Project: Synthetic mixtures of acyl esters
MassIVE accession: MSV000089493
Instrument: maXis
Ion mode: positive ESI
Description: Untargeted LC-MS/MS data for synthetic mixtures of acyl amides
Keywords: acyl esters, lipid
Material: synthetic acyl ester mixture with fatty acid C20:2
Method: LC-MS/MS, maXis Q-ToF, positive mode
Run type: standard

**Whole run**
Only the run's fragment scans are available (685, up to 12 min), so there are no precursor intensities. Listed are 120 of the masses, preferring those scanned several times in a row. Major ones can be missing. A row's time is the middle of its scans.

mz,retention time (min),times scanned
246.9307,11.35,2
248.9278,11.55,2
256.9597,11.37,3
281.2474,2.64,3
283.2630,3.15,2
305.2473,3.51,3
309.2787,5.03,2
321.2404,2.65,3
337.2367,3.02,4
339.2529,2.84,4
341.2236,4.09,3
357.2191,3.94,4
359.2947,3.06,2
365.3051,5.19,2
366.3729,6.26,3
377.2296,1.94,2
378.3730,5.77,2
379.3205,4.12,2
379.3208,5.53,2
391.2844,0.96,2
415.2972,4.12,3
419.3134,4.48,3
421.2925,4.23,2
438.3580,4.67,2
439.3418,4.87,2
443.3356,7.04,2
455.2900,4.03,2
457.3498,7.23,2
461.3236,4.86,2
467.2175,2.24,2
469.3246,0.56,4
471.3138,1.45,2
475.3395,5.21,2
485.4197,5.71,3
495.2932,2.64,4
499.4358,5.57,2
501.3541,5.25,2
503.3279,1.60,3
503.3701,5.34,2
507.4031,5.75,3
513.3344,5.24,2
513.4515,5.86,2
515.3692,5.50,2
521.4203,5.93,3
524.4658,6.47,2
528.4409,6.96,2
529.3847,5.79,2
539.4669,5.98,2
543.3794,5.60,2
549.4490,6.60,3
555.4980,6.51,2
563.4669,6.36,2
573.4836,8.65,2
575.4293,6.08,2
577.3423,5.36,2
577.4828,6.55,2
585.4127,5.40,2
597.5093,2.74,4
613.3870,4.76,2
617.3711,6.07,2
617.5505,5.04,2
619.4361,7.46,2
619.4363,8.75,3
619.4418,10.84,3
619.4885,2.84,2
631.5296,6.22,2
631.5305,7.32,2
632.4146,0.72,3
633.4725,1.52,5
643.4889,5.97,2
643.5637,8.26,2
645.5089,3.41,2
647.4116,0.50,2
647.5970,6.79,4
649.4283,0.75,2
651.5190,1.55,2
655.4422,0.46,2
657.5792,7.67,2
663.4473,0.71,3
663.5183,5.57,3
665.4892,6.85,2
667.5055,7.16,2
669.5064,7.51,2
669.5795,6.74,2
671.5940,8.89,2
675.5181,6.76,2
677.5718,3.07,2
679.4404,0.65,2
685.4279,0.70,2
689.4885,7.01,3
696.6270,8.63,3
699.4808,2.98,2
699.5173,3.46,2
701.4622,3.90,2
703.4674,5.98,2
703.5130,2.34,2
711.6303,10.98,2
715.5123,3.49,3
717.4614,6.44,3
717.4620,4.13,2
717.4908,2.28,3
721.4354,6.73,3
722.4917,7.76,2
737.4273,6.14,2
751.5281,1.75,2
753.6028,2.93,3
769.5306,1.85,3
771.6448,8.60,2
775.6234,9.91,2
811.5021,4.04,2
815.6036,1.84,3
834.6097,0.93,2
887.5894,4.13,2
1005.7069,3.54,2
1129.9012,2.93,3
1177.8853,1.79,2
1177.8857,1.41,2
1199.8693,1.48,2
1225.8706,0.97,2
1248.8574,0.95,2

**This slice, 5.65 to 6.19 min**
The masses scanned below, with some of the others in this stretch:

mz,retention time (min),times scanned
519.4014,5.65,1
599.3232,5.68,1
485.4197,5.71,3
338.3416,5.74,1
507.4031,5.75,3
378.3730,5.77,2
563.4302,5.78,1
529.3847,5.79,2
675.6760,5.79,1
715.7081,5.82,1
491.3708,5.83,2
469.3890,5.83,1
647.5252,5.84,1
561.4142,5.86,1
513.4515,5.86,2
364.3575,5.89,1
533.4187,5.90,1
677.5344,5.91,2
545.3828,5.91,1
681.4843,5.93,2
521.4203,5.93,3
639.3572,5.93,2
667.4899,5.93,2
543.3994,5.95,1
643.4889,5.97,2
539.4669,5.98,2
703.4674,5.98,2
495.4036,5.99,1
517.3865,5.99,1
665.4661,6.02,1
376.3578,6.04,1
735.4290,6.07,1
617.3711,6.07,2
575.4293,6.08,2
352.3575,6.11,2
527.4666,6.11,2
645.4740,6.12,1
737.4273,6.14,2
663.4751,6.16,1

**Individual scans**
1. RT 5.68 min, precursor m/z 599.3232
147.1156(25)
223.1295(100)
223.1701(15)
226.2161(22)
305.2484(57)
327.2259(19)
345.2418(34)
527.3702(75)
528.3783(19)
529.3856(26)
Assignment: No annotation.

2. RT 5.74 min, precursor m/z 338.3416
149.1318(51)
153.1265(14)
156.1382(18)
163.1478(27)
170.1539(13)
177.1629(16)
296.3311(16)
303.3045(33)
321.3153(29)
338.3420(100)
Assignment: C22H43NO, [M+H]+: FA 22:1 amide or an isomer (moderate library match).
Fragment ions: m/z 153.1265 C10H17O+; m/z 156.1382 C9H18NO+; m/z 170.1539 C10H20NO+; m/z 177.1629 C13H21+; m/z 303.3045 C22H39+ (H2O + NH3 lost); m/z 321.3153 C22H41O+ (NH3 lost); m/z 338.3420 precursor

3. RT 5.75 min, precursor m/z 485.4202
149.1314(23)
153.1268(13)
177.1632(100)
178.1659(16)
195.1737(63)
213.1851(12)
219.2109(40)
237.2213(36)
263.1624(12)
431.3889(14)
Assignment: Tentative composition C29H57O5+. A better scan would help confirm this.
Fragment ions: m/z 153.1268 C10H17O+; m/z 177.1632 C13H21+; m/z 195.1737 C13H23O+; m/z 213.1851 C13H25O2+; m/z 219.2109 C16H27+; m/z 237.2213 C16H29O+; m/z 431.3889 C29H51O2+ (3 H2O lost)

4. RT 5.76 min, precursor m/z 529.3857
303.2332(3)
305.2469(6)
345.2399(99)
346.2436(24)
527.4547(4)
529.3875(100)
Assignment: Tentative composition C31H54NaO5+. Another ion of the same compound would help confirm this.
Fragment ions: m/z 345.2399 C20H34NaO3+; m/z 529.3875 precursor

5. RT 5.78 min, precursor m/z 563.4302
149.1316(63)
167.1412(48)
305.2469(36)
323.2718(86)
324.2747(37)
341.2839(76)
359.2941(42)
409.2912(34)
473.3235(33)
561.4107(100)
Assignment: No annotation.

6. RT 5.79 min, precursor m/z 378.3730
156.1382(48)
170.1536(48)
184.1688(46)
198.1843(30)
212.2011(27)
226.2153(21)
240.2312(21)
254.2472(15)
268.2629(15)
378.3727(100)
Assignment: [M+H]+ of C25H47NO; a weak lead is N-heptyloctadeca-9,12-dienamide, CCCCCC=CCC=CCCCCCCCC(=O)NCCCCCCC or something close to it.
Fragment ions: m/z 156.1382 C9H18NO+; m/z 170.1536 C10H20NO+; m/z 184.1688 C11H22NO+; m/z 198.1843 C12H24NO+; m/z 212.2011 C13H26NO+; m/z 226.2153 C14H28NO+; m/z 240.2312 C15H30NO+; m/z 254.2472 C16H32NO+; m/z 268.2629 C17H34NO+; m/z 378.3727 precursor
Ranked candidates for C25H47NO [M+H]+: N-heptyloctadeca-9,12-dienamide, CCCCCC=CCC=CCCCCCCCC(=O)NCCCCCCC (23%); amylamine-C20:2, CCCCCC=CCC=CCCCCCCCCCC(=O)NCCCCC (11%); none of these (66%)

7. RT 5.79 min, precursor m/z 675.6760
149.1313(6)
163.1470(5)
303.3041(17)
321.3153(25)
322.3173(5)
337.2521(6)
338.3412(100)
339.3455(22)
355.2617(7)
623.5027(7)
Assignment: Appears at about the same time as scan 2, and the two masses fit one molecule, C22H43NO, as [M+H]+ there and [2M+H]+ here. That would make the ion C44H87N2O2+.
Fragment ions: m/z 303.3041 C22H39+; m/z 321.3153 C22H41O+; m/z 338.3412 C22H44NO+

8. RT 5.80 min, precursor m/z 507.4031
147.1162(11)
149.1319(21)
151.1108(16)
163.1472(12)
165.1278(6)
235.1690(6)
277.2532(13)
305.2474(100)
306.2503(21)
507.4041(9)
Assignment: Tentative composition C31H55O5+.
Fragment ions: m/z 147.1162 C11H15+; m/z 151.1108 C10H15O+; m/z 165.1278 C11H17O+; m/z 235.1690 C15H23O2+; m/z 277.2532 C19H33O+; m/z 507.4041 precursor

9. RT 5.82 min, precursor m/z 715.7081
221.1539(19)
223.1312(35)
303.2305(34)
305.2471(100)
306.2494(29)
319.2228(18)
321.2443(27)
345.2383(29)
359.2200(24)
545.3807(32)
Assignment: No confident match or formula.

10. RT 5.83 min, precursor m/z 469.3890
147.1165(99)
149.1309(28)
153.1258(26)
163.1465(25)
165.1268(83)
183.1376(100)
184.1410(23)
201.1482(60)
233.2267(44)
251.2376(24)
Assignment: Ion C28H53O5+, likely [M+H]+ of C28H52O5; structure open.
Fragment ions: m/z 147.1165 C11H15+; m/z 165.1268 C11H17O+; m/z 183.1376 C11H19O2+; m/z 201.1482 C11H21O3+; m/z 233.2267 C17H29+; m/z 251.2376 C17H31O+

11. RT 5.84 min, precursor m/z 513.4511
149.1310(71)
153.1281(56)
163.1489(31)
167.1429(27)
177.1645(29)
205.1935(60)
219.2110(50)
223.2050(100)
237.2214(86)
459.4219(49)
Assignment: Tentative composition C31H61O5+. A better scan would help confirm this.

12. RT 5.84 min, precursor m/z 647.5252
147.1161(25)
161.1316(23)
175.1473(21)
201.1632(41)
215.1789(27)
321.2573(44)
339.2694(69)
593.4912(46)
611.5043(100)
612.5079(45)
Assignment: Ion C40H71O6+, likely [M+H]+ of C40H70O6; structure open.
Fragment ions: m/z 147.1161 C11H15+; m/z 175.1473 C13H19+; m/z 201.1632 C15H21+; m/z 215.1789 C16H23+; m/z 321.2573 C24H33+; m/z 593.4912 C40H65O3+ (3 H2O lost); m/z 611.5043 C40H67O4+ (2 H2O lost)
Ranked candidates for C40H70O6 [M+H]+: CC(CCC(=O)OCCCCCCCCCCCCCCCC(=O)O)C1CCC2C3C(O)CC4CC(O)CCC4(C)C3CCC12C (in silico) (7%); CC(CCC(=O)OCCCCCCCCCCCCCCCC(=O)O)C1CCC2C3CC(O)C4CC(O)CCC4(C)C3CCC12C (in silico) (4%); CC(CCC(=O)OCCCCCCCCCCCCCCCC(=O)O)C1CCC2C3CCC4CC(O)CCC4(C)C3CC(O)C12C (in silico) (4%); none of these (85%)

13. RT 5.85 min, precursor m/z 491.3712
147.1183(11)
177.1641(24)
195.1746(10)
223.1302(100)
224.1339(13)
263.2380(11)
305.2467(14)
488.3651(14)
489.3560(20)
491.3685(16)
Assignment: Elutes with scan 10, and together they fit one molecule, C28H52O5, as [M+H]+ there and [M+Na]+ here. That would make the ion C28H52NaO5+.
Fragment ions: m/z 177.1641 C13H21+; m/z 195.1746 C13H23O+; m/z 223.1302 C11H20NaO3+; m/z 491.3685 precursor

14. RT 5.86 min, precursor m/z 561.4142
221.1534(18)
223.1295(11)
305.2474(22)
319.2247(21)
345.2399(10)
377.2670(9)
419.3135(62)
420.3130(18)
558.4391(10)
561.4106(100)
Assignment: Tentative composition C34H57O6+.
Fragment ions: m/z 221.1534 C14H21O2+; m/z 319.2247 C20H31O3+; m/z 377.2670 C23H37O4+; m/z 419.3135 C26H43O4+; m/z 561.4106 precursor

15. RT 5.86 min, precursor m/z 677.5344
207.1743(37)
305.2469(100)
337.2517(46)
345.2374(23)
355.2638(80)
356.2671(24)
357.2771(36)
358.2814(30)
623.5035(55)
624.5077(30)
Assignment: Unknown.

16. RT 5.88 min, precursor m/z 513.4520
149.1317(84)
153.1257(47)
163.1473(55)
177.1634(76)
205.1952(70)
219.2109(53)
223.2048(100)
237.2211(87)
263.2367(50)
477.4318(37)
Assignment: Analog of *OCCCCCCCCCCCCCCC(=O)O with * = one 16:1 acyl chain; mass difference +18.0106, +H2O. That gives C31H61O5+. The scaffold is a hypothesis.
Fragment ions: m/z 177.1634 C13H21+; m/z 205.1952 C15H25+; m/z 219.2109 C16H27+; m/z 223.2048 C15H27O+; m/z 237.2211 C16H29O+

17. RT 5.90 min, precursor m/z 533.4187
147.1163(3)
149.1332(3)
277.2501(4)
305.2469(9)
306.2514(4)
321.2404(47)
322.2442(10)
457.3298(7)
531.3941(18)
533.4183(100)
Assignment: Tentative composition C33H57O5+. A better scan would help confirm this.
Fragment ions: m/z 147.1163 C11H15+; m/z 321.2404 C20H33O3+; m/z 533.4183 precursor

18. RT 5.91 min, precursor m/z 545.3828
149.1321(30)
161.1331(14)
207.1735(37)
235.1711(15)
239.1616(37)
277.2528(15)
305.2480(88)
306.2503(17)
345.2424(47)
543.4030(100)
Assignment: Unknown.

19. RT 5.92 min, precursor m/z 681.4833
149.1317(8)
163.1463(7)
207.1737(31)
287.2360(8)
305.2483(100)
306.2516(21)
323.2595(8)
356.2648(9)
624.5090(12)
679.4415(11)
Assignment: Tentative formulas, best first: C41H65N2O6+ 0.08.

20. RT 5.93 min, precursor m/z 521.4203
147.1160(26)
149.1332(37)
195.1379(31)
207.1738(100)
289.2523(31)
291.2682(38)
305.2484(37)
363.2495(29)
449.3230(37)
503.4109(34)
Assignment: The ion is C32H57O5+.
Fragment ions: m/z 147.1160 C11H15+; m/z 195.1379 C12H19O2+; m/z 207.1738 C14H23O+; m/z 289.2523 C20H33O+; m/z 291.2682 C20H35O+; m/z 503.4109 C32H55O4+ (H2O lost)

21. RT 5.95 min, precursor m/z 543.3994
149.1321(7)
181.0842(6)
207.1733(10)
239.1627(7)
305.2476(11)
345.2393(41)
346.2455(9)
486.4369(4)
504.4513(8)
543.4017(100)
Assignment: Tentative composition C32H56NaO5+. Another ion of the same compound would help confirm this.
Fragment ions: m/z 181.0842 C8H14NaO3+; m/z 207.1733 C14H23O+; m/z 239.1627 C14H23O3+; m/z 345.2393 C20H34NaO3+; m/z 543.4017 precursor

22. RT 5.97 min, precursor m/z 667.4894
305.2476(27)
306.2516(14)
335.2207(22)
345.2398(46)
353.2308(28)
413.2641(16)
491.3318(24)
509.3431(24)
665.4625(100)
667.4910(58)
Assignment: Reads as siloxane background ion. A better scan would help confirm this.

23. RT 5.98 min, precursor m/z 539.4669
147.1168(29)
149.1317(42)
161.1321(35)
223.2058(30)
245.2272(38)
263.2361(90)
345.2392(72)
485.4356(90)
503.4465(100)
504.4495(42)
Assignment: Tentative composition C33H63O5+. A better scan would help confirm this.
Fragment ions: m/z 147.1168 C11H15+; m/z 223.2058 C15H27O+; m/z 263.2361 C18H31O+; m/z 485.4356 C33H57O2+ (3 H2O lost); m/z 503.4465 C33H59O3+ (2 H2O lost)

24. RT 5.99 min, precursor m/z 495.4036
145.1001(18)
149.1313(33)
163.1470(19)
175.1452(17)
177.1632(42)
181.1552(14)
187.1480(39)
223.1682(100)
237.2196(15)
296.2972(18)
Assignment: Tentative composition C30H55O5+.
Fragment ions: m/z 145.1001 C11H13+; m/z 177.1632 C13H21+; m/z 187.1480 C14H19+; m/z 223.1682 C14H23O2+

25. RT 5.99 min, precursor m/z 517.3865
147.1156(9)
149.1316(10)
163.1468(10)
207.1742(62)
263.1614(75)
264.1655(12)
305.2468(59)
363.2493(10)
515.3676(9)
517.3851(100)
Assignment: No annotation.

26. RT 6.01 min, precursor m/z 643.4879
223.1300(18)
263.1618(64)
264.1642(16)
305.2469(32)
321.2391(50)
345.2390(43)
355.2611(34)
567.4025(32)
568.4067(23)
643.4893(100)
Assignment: No confident match or formula.

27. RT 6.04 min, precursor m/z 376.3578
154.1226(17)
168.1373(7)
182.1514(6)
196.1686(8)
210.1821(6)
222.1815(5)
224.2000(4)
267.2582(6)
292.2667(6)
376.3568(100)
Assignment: The ion is C25H46NO+.

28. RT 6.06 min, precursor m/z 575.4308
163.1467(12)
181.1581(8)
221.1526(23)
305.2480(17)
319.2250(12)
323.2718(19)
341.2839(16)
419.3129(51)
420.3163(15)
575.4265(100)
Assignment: The ion is C35H59O6+.
Fragment ions: m/z 181.1581 C12H21O+; m/z 221.1526 C14H21O2+; m/z 319.2250 C20H31O3+; m/z 323.2718 C24H35+; m/z 341.2839 C24H37O+; m/z 419.3129 C26H43O4+; m/z 575.4265 precursor

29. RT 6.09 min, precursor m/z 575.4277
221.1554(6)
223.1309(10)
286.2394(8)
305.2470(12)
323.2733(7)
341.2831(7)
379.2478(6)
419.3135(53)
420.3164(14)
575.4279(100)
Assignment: The ion is C35H59O6+. A better scan would help confirm this.
Fragment ions: m/z 323.2733 C24H35+; m/z 341.2831 C24H37O+; m/z 379.2478 C22H35O5+; m/z 419.3135 C26H43O4+; m/z 575.4279 precursor

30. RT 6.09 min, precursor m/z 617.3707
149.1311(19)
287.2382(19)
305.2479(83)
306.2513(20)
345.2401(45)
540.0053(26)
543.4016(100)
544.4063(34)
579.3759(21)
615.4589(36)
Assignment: Unassigned.

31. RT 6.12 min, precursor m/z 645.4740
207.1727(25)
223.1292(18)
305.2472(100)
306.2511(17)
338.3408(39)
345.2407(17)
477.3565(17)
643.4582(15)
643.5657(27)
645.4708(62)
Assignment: No confident match or formula.

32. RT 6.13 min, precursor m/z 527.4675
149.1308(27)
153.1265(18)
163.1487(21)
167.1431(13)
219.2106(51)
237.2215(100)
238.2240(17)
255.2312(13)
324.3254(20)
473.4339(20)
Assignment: Ion C32H63O5+, likely [M+H]+ of C32H62O5; structure open.
Fragment ions: m/z 153.1265 C10H17O+; m/z 167.1431 C11H19O+; m/z 219.2106 C16H27+; m/z 237.2215 C16H29O+; m/z 255.2312 C16H31O2+; m/z 473.4339 C32H57O2+ (3 H2O lost)

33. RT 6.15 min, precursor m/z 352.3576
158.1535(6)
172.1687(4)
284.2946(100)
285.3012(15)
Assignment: Tentative composition C23H46NO+.
Fragment ions: m/z 158.1535 C9H20NO+; m/z 284.2946 C18H38NO+ (C5H8 lost)
Ranked candidates for C23H45NO [M+H]+: N-cyclopentyloctadecanamide, CCCCCCCCCCCCCCCCCC(=O)NC1CCCC1 (12%); none of these (88%)

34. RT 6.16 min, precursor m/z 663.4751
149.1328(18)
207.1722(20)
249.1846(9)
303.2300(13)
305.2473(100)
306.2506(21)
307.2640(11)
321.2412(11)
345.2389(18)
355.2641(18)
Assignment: No confident match or formula.

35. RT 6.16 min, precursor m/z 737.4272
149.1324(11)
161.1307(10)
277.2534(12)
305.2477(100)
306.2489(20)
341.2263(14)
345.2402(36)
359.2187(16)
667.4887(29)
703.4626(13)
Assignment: Unassigned.

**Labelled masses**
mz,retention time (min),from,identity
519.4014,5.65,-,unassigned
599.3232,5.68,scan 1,unassigned
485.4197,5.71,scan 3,tentatively C29H57O5+
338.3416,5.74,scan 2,"tentatively FA 22:1 amide or an isomer, C22H43NO [M+H]+, usually a lab contaminant"
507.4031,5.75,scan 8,tentatively C31H55O5+
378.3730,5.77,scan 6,"tentatively N-heptyloctadeca-9,12-dienamide or an isomer, C25H47NO [M+H]+"
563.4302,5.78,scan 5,unassigned
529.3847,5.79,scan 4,tentatively C31H54NaO5+
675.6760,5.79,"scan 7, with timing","probably [2M+H]+ of the molecule that gives 338.3416 (tentatively FA 22:1 amide or an isomer), usually a lab contaminant"
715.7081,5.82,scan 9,unassigned
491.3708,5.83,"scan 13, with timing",probably [M+Na]+ of the molecule that gives 469.3890 (C28H52O5)
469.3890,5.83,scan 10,probably C28H52O5 [M+H]+
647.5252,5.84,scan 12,probably C40H70O6 [M+H]+
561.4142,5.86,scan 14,tentatively C34H57O6+
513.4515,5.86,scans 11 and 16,tentatively C31H61O5+
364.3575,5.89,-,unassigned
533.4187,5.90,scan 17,tentatively C33H57O5+
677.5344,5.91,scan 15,unassigned
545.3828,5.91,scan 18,unassigned
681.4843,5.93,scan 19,unassigned
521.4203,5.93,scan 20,C32H57O5+
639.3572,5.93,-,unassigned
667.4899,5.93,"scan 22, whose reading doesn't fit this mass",unassigned
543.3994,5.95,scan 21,tentatively C32H56NaO5+
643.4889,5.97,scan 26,unassigned
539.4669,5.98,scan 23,tentatively C33H63O5+
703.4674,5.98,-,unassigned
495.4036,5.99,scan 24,tentatively C30H55O5+
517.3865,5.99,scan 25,unassigned
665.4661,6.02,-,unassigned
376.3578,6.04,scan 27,probably C25H46NO+
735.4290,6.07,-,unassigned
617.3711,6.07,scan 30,unassigned
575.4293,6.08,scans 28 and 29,C35H59O6+
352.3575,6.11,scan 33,tentatively C23H46NO+
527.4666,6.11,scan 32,probably C32H62O5 [M+H]+
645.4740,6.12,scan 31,unassigned
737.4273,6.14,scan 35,unassigned
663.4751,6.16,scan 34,unassigned

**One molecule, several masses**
- At 5.74 min, 2 masses probably come from one molecule, tentatively FA 22:1 amide or an isomer (C22H43NO), usually a lab contaminant: 338.3416 [M+H]+ and 675.6760 [2M+H]+.
- At 5.83 min, 2 masses probably come from one molecule, C28H52O5: 469.3890 [M+H]+ and 491.3708 [M+Na]+.